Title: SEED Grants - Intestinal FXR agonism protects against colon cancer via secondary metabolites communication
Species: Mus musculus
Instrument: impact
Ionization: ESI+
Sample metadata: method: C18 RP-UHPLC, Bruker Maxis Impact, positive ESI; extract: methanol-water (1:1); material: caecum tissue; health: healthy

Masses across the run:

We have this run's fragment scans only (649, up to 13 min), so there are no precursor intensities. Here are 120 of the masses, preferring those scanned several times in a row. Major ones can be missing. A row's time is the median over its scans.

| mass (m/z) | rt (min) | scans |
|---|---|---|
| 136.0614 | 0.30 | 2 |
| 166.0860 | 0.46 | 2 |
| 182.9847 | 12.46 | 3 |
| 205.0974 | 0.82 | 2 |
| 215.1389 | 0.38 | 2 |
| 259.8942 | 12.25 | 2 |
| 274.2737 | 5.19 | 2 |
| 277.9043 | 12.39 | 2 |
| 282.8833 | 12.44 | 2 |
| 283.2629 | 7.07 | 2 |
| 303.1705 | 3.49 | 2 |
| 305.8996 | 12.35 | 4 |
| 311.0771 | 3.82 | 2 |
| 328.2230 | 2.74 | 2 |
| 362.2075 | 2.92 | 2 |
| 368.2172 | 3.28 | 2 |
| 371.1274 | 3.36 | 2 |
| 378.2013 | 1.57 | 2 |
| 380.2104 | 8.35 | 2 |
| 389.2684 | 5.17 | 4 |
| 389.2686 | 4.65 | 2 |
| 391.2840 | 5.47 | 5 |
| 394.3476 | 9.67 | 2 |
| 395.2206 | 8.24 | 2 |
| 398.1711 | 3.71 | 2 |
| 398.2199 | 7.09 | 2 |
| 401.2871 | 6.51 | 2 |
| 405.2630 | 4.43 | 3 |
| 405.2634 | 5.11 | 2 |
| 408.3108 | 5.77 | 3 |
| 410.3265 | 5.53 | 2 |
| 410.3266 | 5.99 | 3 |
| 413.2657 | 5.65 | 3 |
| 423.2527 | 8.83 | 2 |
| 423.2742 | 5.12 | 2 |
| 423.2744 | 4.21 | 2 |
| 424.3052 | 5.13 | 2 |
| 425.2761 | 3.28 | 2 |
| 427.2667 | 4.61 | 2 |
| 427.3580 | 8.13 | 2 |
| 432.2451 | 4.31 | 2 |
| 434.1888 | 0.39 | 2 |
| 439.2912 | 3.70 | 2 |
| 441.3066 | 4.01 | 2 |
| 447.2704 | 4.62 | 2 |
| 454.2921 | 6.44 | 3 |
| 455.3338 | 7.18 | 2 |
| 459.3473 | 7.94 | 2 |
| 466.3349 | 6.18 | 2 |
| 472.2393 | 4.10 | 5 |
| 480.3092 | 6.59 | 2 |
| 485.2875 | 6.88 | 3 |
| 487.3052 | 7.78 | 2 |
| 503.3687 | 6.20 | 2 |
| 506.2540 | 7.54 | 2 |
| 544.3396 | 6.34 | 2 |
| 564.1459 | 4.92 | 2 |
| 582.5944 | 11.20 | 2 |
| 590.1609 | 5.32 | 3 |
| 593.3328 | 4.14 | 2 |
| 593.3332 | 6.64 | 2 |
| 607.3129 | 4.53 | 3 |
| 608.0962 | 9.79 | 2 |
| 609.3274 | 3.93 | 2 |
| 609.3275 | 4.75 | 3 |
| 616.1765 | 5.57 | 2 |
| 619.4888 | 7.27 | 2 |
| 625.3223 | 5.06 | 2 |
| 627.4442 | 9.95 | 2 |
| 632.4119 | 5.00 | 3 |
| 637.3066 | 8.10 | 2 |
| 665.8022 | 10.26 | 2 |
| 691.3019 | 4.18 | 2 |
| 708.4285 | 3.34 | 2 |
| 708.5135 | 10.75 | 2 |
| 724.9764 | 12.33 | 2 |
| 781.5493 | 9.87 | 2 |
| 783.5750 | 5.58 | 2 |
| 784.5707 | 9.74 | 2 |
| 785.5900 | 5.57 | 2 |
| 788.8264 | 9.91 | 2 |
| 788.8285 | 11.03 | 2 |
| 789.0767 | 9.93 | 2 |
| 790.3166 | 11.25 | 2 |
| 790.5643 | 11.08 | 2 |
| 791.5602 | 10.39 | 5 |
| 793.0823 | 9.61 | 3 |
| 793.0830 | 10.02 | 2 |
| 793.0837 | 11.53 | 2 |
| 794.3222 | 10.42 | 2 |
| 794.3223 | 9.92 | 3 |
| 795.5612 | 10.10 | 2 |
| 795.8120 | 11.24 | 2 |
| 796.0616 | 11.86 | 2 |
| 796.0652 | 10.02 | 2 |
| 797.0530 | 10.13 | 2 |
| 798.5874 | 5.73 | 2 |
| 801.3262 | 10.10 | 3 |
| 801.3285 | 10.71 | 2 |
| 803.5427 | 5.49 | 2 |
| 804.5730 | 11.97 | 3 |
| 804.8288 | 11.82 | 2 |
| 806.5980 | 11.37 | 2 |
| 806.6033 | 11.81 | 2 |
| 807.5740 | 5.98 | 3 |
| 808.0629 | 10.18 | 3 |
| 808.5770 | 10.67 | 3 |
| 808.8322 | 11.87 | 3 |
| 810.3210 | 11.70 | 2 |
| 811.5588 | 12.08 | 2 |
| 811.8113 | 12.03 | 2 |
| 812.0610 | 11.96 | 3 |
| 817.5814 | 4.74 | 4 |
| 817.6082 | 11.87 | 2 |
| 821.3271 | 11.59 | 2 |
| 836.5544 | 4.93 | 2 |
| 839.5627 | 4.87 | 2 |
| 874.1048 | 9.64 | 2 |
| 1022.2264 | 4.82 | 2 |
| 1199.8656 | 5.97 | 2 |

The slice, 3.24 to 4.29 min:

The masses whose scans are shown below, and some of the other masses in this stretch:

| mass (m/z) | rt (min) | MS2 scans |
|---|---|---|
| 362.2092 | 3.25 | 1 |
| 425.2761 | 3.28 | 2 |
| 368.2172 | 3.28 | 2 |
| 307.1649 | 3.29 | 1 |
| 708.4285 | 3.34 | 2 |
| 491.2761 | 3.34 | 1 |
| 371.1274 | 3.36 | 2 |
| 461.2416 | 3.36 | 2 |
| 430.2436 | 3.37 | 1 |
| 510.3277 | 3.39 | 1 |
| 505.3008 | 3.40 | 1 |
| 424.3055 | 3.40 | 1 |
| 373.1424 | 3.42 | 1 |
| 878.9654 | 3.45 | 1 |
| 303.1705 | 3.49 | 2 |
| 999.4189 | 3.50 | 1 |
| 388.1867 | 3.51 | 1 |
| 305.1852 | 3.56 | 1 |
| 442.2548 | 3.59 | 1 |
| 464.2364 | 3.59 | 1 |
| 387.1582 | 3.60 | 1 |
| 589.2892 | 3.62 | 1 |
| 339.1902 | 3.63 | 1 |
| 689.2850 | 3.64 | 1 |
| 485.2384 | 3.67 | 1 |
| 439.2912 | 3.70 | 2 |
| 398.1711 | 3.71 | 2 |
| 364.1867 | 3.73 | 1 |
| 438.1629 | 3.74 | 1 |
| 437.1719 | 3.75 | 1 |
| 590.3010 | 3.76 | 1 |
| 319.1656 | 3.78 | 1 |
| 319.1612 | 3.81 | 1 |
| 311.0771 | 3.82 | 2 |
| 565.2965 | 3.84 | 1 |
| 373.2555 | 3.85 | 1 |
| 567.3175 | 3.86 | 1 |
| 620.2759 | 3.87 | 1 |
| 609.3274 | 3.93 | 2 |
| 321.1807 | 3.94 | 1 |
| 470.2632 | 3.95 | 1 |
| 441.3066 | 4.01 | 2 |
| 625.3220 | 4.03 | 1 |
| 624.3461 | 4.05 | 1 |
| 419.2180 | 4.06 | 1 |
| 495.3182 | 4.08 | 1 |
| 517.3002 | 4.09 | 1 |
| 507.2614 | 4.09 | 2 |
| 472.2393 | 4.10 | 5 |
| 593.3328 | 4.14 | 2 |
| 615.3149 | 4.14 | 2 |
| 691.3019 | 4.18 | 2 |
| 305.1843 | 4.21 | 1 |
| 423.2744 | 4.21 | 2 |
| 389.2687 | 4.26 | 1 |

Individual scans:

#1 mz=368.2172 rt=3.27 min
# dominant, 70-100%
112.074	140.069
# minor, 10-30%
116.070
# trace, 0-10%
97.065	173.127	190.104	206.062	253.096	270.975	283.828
Tentative composition C18H30N3O5+.

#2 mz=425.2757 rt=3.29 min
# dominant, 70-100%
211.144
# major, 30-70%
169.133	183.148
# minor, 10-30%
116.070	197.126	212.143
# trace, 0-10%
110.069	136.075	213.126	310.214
Ion C21H37N4O5+, likely [M+H]+ of C21H36N4O5; structure open. Confidence 0.94.
Peaks:
  212.143 C15H18N+
  211.144 C11H19N2O2+
  183.148 C10H19N2O+
  169.133 C9H17N2O+
  136.075 C8H10NO+
  116.070 C5H10NO2+
Candidates for C21H36N4O5 [M+H]+, with the chance of each:
  CC(C)CC(N)C(=O)N1CCCC1C(=O)NC(C(=O)N1CCCC1C(=O)O)C(C)C (in silico): 0.14
  CCC(C)C(N)C(=O)N1CCCC1C(=O)NC(C(=O)N1CCCC1C(=O)O)C(C)C (in silico): 0.04
  not listed: 0.82

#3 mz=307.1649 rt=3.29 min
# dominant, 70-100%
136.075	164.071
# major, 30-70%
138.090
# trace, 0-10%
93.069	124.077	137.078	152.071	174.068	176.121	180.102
Tentative composition C16H23N2O4+. A better scan would help confirm this. Confidence 0.73.
Peaks:
  180.102 C10H14NO2+ (loss of C6H9NO2)
  164.071 C9H10NO2+ (loss of C7H13NO2)
  138.090 C8H12NO+ (loss of C8H11NO3)
  136.075 C8H10NO+ (loss of C8H13NO3)
  93.069 C7H9+

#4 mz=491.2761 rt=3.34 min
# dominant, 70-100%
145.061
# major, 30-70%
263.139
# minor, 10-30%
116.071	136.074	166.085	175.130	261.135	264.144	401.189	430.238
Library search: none. No confident formula. Small ions: 145.061 C5H9N2O3+, 116.071 C5H10NO2+.

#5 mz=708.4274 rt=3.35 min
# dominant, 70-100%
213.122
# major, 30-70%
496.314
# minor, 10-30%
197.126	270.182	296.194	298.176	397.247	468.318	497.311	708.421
Tentative composition C34H58N7O9+. Confidence 0.59.
Peaks:
  708.421 C34H58N7O9+ (precursor)
  468.318 C23H42N5O5+
  397.247 C24H33N2O3+
  197.126 C8H15N5O+•
Candidates for C34H57N7O9 [M+H]+, with the chance of each:
  CC(C)C(NC(=O)C(NC(=O)C1CCCN1C(=O)C(N)C(C)O)C(C)C)C(=O)NC(C(=O)N1CCCC1C(=O)N1CCCC1C(=O)O)C(C)C: 0.40
  not listed: 0.60

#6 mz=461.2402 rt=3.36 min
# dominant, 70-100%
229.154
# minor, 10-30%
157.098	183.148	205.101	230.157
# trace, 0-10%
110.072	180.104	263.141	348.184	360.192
Ion C20H37N4O6S+, likely [M+H]+ of C20H36N4O6S; structure open. Confidence 0.95. Likely class: Carboxylic acids and derivatives.
Peaks:
  360.192 C19H26N3O4+
  348.184 C16H30NO5S+ (loss of C4H7N3O)
  263.141 C11H23N2O3S+ (loss of C9H14N2O3)
  229.154 C11H21N2O3+
  205.101 C16H13+
  183.148 C10H19N2O+
  180.104 C7H18NO2S+
  157.098 C7H13N2O2+
  110.072 C5H8N3+
Candidates for C20H36N4O6S [M+H]+, with the chance of each:
  CCC(C)C(NC(=O)C1CCCN1C(=O)C(CCSC)NC(=O)C(N)C(C)O)C(=O)O (in silico): 0.13
  CSCCC(NC(=O)C(N)C(C)O)C(=O)N1CCCC1C(=O)NC(CC(C)C)C(=O)O (in silico): 0.06
  not listed: 0.81

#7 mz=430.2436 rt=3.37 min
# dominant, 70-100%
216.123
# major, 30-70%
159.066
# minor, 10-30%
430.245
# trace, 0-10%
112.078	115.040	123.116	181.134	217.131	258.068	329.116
Tentative composition C21H36NO8+. A better scan would help confirm this. Confidence 0.77.
Peaks:
  430.245 C21H36NO8+ (precursor)
  216.123 C10H18NO4+

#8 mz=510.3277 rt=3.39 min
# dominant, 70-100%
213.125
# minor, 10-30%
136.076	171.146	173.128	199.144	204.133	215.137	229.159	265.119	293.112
Tentative composition C25H44N5O6+. Confidence 0.50.
Peaks:
  293.112 C14H17N2O5+
  229.159 C16H21O+
  213.125 C13H15N3+•
  204.133 C8H18N3O3+
  199.144 C10H19N2O2+
  173.128 C8H17N2O2+
  136.076 C8H10NO+

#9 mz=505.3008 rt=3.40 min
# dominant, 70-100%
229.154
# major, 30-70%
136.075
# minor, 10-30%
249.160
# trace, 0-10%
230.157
Tentatively CCC(C)C(NC(=O)C1CCCN1C(=O)C(NC(=O)C(N)Cc1ccc(O)cc1)C(C)CC)C(=O)O or a related isomer (C26H40N4O6, [M+H]+). Confidence 0.53.
Peaks:
  249.160 C14H21N2O2+
  229.154 C11H21N2O3+
  136.075 C8H10NO+
Candidates for C26H40N4O6 [M+H]+, with the chance of each:
  CCC(C)C(NC(=O)C1CCCN1C(=O)C(NC(=O)C(N)Cc1ccc(O)cc1)C(C)CC)C(=O)O: 0.38
  CCC(C)C(NC(=O)C1CCCN1C(=O)C(CC(C)C)NC(=O)C(N)Cc1ccc(O)cc1)C(=O)O (in silico): 0.03
  CCC(C)C(NC(=O)C(N)Cc1ccc(O)cc1)C(=O)N1CCCC1C(=O)NC(CC(C)C)C(=O)O (in silico): 0.03
  not listed: 0.56

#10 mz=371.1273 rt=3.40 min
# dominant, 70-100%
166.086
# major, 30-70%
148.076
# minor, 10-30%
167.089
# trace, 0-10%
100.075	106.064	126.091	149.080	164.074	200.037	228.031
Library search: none. No confident formula. Small ions: 166.086 C9H12NO2+, 106.064 C7H8N+.

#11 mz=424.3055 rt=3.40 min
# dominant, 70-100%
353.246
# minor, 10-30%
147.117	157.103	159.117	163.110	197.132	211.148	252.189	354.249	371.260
Ion formula C24H42NO5+; adduct and structure open. A better scan would help confirm this.

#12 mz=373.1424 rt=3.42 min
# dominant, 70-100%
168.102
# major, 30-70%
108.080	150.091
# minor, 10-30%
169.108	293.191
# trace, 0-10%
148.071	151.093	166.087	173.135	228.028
Tentative composition C16H25N2O6S+. Confidence 0.54.
Peaks:
  173.135 C10H21S+
  168.102 C9H14NO2+
  150.091 C9H12NO+
  108.080 C7H10N+

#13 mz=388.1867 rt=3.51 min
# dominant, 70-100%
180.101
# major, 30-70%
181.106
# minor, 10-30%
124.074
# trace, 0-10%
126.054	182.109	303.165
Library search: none. Ranked ion formulas (unconfirmed): C20H26N3O5+ 0.27. Small ions: 126.054 C6H8NO2+.

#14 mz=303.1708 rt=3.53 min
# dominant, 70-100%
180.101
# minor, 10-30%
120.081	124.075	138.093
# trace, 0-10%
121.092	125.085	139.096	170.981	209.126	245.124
Ion C17H23N2O3+, likely [M+H]+ of C17H22N2O3; structure open. A better scan would help confirm this. Confidence 0.80.
Peaks:
  180.101 C10H14NO2+ (loss of C7H9NO)
  124.075 C7H10NO+ (loss of C10H13NO2)
  120.081 C8H10N+ (loss of C9H13NO3)

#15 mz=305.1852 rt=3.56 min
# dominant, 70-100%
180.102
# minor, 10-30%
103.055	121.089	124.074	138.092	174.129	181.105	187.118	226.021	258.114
Ion C17H25N2O3+, likely [M+H]+ of C17H24N2O3; structure open. Confidence 0.80.
Peaks:
  180.102 C10H14NO2+ (loss of C7H11NO)
  138.092 C8H12NO+ (loss of C9H13NO2)
  121.089 C8H11N+•
  103.055 C8H7+
Candidates for C17H24N2O3 [M+H]+, with the chance of each:
  Tilisolol, Cn1cc(OCC(O)CNC(C)(C)C)c2ccccc2c1=O: 0.47
  not listed: 0.53

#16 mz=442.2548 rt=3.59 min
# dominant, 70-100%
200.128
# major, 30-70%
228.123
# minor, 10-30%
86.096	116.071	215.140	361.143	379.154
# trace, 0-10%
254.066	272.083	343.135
Tentative composition C21H36N3O7+. A better scan would help confirm this. Confidence 0.69.
Peaks:
  254.066 C11H12NO6+ (loss of C10H24N2O)
  228.123 C11H18NO4+
  200.128 C10H18NO3+
  116.071 C5H10NO2+
  86.096 C5H12N+
Candidates for C21H35N3O7 [M+H]+, with the chance of each:
  COC(=O)CCC(=O)NC(CC(C)C)C(=O)NC(C(=O)N1CCCC1C(=O)O)C(C)C: 0.13
  not listed: 0.87

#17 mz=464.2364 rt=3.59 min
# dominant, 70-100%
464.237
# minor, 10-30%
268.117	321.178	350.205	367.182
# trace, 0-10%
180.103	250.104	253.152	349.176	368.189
Tentative composition C21H35N3NaO7+. Confidence 0.72.
Peaks:
  464.237 C21H35N3NaO7+ (precursor)
  367.182 C16H28N2NaO6+ (loss of C5H7NO)
  350.205 C16H29N3NaO4+ (loss of C5H6O3)
  349.176 C18H25N2O5+
  321.178 C15H26N2NaO4+ (loss of C6H9NO3)
  268.117 C13H18NO5+ (loss of C8H17N2NaO2)
  253.152 C11H22N2NaO3+
  250.104 C11H17NNaO4+

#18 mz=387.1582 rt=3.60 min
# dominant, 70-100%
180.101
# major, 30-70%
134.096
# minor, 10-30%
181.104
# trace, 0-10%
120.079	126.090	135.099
Tentative composition C17H27N2O6S+. Confidence 0.54.
Peaks:
  180.101 C10H14NO2+
  134.096 C9H12N+
  126.090 C7H12NO+
Candidates for C17H26N2O6S [M+H]+, with the chance of each:
  CC(C)OCCS(=O)(=O)NCC(=O)N(C)C(Cc1ccccc1)C(=O)O: 0.16
  not listed: 0.84

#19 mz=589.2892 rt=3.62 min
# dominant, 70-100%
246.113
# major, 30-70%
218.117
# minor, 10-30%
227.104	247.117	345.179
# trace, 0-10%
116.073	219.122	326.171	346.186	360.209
Tentative composition C29H41N4O9+.

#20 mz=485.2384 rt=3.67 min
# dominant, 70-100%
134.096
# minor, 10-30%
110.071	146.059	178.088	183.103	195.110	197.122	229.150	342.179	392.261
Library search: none. No confident formula. Small ions: 134.096 C9H12N+, 110.071 C5H8N3+. Commonly read as 110.071 (histidine immonium), though other structures fit.

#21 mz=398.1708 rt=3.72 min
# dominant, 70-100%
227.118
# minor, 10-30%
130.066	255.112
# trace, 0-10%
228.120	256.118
Ion C21H24N3O5+, likely [M+H]+ of C21H23N3O5; structure open. Confidence 0.83.
Peaks:
  255.112 C15H15N2O2+ (loss of C6H9NO3)
  227.118 C14H15N2O+ (loss of C7H9NO4)
  130.066 C9H8N+
Candidates for C21H23N3O5 [M+H]+, with the chance of each:
  O=C(Cc1c[nH]c2ccccc12)C(=O)N1CCCC1C(=O)N1CCCC1C(=O)O (in silico): 0.21
  not listed: 0.79

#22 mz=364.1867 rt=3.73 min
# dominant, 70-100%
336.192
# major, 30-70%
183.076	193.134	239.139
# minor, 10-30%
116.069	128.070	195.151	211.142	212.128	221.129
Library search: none. No confident formula. Neutral losses: CO to 336.192. Small ions: 128.070 C6H10NO2+.

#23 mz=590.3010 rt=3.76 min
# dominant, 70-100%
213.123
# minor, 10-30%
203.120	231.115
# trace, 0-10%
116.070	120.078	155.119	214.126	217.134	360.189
Ion C29H44N5O6S+, likely [M+H]+ of C29H43N5O6S; structure open. Confidence 0.96. Likely class: Polypeptides.
Peaks:
  360.189 C11H30N5O6S+
  213.123 C10H17N2O3+
  203.120 C9H19N2OS+
  116.070 C5H10NO2+
Candidates for C29H43N5O6S [M+H]+, with the chance of each:
  CSCCC(NC(=O)C(N)C(C)C)C(=O)NC(Cc1ccccc1)C(=O)N1CCCC1C(=O)N1CCCC1C(=O)O (in silico): 0.20
  not listed: 0.80

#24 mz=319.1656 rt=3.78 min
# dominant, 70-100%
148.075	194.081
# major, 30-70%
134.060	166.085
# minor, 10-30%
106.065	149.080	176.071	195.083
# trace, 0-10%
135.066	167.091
Ion C17H23N2O4+, likely [M+H]+ of C17H22N2O4; structure open. Confidence 0.87.
Peaks:
  194.081 C10H12NO3+ (loss of C7H11NO)
  176.071 C10H10NO2+ (loss of C7H13NO2)
  166.085 C9H12NO2+ (loss of C8H11NO2)
  148.075 C9H10NO+ (loss of C8H13NO3)
  134.060 C8H8NO+ (loss of C9H15NO3)
  106.065 C7H8N+

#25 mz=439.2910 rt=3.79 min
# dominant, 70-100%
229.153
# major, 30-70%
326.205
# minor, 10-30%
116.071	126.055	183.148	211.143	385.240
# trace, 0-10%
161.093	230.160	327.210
Tentative composition C22H39N4O5+. Confidence 0.56.
Peaks:
  326.205 C16H28N3O4+ (loss of C6H11NO)
  229.153 C11H21N2O3+
  126.055 C6H8NO2+
  116.071 C5H10NO2+
Candidates for C22H38N4O5 [M+H]+, with the chance of each:
  CC(C)CC(N)C(=O)N1CCCC1C(=O)N1CCCC1C(=O)NC(CC(C)C)C(=O)O: 0.10
  not listed: 0.90

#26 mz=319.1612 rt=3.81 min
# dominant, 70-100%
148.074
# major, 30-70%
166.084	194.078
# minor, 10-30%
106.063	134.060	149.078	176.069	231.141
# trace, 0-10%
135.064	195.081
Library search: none. Ranked ion formulas (unconfirmed): C12H23N4O6+ 0.13.

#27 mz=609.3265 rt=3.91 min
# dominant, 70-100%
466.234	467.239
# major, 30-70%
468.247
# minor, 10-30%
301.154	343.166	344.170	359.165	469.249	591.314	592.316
Ion C33H45N4O7+, likely [M+H]+ of C33H44N4O7; structure open. Confidence 0.96. Likely class: Tetrapyrroles and derivatives.
Peaks:
  468.247 C26H34N3O5+ (loss of C7H11NO2)
  467.239 C26H33N3O5+•
  466.234 C28H34O6+•
  359.165 C24H23O3+
  344.170 C16H26NO7+
  343.166 C19H23N2O4+
  301.154 C17H21N2O3+

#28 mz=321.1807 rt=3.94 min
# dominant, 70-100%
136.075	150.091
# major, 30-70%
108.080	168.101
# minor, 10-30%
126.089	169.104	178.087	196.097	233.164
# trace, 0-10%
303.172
Ion C17H25N2O4+, likely [M+H]+ of C17H24N2O4; structure open. Confidence 0.87.
Peaks:
  233.164 C14H21N2O+ (loss of C3H4O3)
  196.097 C10H14NO3+ (loss of C7H11NO)
  168.101 C9H14NO2+ (loss of C8H11NO2)
  150.091 C9H12NO+ (loss of C8H13NO3)
  136.075 C8H10NO+ (loss of C9H15NO3)
  108.080 C7H10N+

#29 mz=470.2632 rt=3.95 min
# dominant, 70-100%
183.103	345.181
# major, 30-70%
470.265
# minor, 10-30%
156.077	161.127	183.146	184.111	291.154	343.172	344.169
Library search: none. No confident formula.

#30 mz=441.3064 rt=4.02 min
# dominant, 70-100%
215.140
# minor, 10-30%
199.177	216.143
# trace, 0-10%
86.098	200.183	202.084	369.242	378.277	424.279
Tentative composition C22H41N4O5+.

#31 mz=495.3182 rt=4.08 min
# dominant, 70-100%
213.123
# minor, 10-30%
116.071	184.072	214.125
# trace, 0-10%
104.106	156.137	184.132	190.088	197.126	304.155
Tentative composition C25H43N4O6+. Confidence 0.67.
Peaks:
  304.155 C17H22NO4+ (loss of C8H21N3O2)
  213.123 C10H17N2O3+
  156.137 C9H18NO+
  116.071 C5H10NO2+

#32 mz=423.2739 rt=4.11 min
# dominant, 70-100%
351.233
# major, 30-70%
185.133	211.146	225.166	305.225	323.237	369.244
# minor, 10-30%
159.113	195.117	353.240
Ion C24H39O6+, likely [M+H]+ of C24H38O6; structure open.

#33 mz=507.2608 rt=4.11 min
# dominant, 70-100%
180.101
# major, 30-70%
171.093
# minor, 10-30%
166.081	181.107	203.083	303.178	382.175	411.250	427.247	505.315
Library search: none. No confident formula.

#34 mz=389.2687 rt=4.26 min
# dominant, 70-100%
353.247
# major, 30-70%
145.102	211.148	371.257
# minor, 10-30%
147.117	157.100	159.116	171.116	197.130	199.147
[M+H-2H2O]+ of 3alpha,6beta,7beta,12alpha-Tetrahydroxy-5beta-cholan-24-oic Acid (C24H40O6); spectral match. C1(O)CCC2(C)C(C1)C(O)C(O)C1C2CC(O)C2(C)C(C(C)CCC(=O)O)CCC12 The isomer 1beta-Hydroxycholic acid (CC(CCC(=O)O)C1CCC2C3C(O)CC4CC(O)CC(O)C4(C)C3CC(O)C12C) fits about as well. Class: Steroids and steroid derivatives.
Peaks:
  371.257 C24H35O3+ (loss of H2O)
  353.247 C24H33O2+ (loss of 2 H2O)
  211.148 C16H19+ (loss of C8H18O4)
  199.147 C15H19+ (loss of C9H18O4)
  171.116 C13H15+
  159.116 C12H15+
  157.100 C12H13+
  147.117 C11H15+
  145.102 C11H13+

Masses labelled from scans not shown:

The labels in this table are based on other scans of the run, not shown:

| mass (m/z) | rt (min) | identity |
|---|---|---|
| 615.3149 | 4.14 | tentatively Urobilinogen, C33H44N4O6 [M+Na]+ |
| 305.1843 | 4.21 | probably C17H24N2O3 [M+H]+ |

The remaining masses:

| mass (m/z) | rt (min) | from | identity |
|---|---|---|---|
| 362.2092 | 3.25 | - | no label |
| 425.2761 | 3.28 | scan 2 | probably C21H36N4O5 [M+H]+ |
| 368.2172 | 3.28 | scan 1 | tentatively C18H30N3O5+ |
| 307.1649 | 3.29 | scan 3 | tentatively C16H23N2O4+ |
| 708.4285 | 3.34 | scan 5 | tentatively C34H58N7O9+ |
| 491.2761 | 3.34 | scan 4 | no label |
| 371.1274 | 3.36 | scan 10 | no label |
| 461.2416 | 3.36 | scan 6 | probably C20H36N4O6S [M+H]+ |
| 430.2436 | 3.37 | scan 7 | tentatively C21H36NO8+ |
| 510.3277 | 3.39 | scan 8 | tentatively C25H44N5O6+ |
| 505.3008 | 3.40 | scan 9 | tentatively CCC(C)C(NC(=O)C1CCCN1C(=O)C(NC(=O)C(N)Cc1ccc(O)cc1)C(C)CC)C(=O)O or an isomer, C26H40N4O6 [M+H]+ |
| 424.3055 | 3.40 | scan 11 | probably C24H42NO5+ |
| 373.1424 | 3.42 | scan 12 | tentatively C16H25N2O6S+ |
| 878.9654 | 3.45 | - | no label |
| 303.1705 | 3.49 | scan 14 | probably C17H22N2O3 [M+H]+ |
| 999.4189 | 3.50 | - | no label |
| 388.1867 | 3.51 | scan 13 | no label |
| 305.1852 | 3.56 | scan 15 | probably C17H24N2O3 [M+H]+ |
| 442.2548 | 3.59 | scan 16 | tentatively C21H36N3O7+ |
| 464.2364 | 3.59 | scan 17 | tentatively C21H35N3NaO7+ |
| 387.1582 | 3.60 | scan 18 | tentatively C17H27N2O6S+ |
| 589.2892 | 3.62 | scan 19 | tentatively C29H41N4O9+ |
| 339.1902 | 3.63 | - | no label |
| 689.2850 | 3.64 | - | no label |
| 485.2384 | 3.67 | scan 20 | no label |
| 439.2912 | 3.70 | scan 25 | tentatively C22H39N4O5+ |
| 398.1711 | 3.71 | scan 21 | probably C21H23N3O5 [M+H]+ |
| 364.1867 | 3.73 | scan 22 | no label |
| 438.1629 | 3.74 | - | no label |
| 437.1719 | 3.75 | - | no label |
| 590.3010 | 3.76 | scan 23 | probably C29H43N5O6S [M+H]+ |
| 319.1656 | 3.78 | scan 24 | probably C17H22N2O4 [M+H]+ |
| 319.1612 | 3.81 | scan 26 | no label |
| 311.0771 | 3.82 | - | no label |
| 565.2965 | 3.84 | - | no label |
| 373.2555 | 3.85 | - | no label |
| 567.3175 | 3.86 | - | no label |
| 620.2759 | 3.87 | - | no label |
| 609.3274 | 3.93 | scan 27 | probably C33H44N4O7 [M+H]+ |
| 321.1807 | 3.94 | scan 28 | probably C17H24N2O4 [M+H]+ |
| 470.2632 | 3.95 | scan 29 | no label |
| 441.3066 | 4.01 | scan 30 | tentatively C22H41N4O5+ |
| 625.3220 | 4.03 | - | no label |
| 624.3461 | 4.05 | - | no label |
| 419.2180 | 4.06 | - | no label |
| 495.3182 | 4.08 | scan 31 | tentatively C25H43N4O6+ |
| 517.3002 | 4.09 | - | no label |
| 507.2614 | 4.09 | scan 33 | no label |
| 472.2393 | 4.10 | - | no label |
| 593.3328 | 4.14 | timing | probably [M+H]+ of the molecule that gives 615.3149 (tentatively Urobilinogen) |
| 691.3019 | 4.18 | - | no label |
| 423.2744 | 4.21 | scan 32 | probably C24H38O6 [M+H]+ |
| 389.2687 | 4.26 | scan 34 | putatively 3alpha,6beta,7beta,12alpha-Tetrahydroxy-5beta-cholan-24-oic Acid or an isomer, C24H40O6 [M+H-2H2O]+ |

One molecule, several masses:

- At 4.14 min, 2 masses probably come from one molecule, tentatively Urobilinogen (C33H44N4O6): 615.3149 [M+Na]+ and 593.3328 [M+H]+.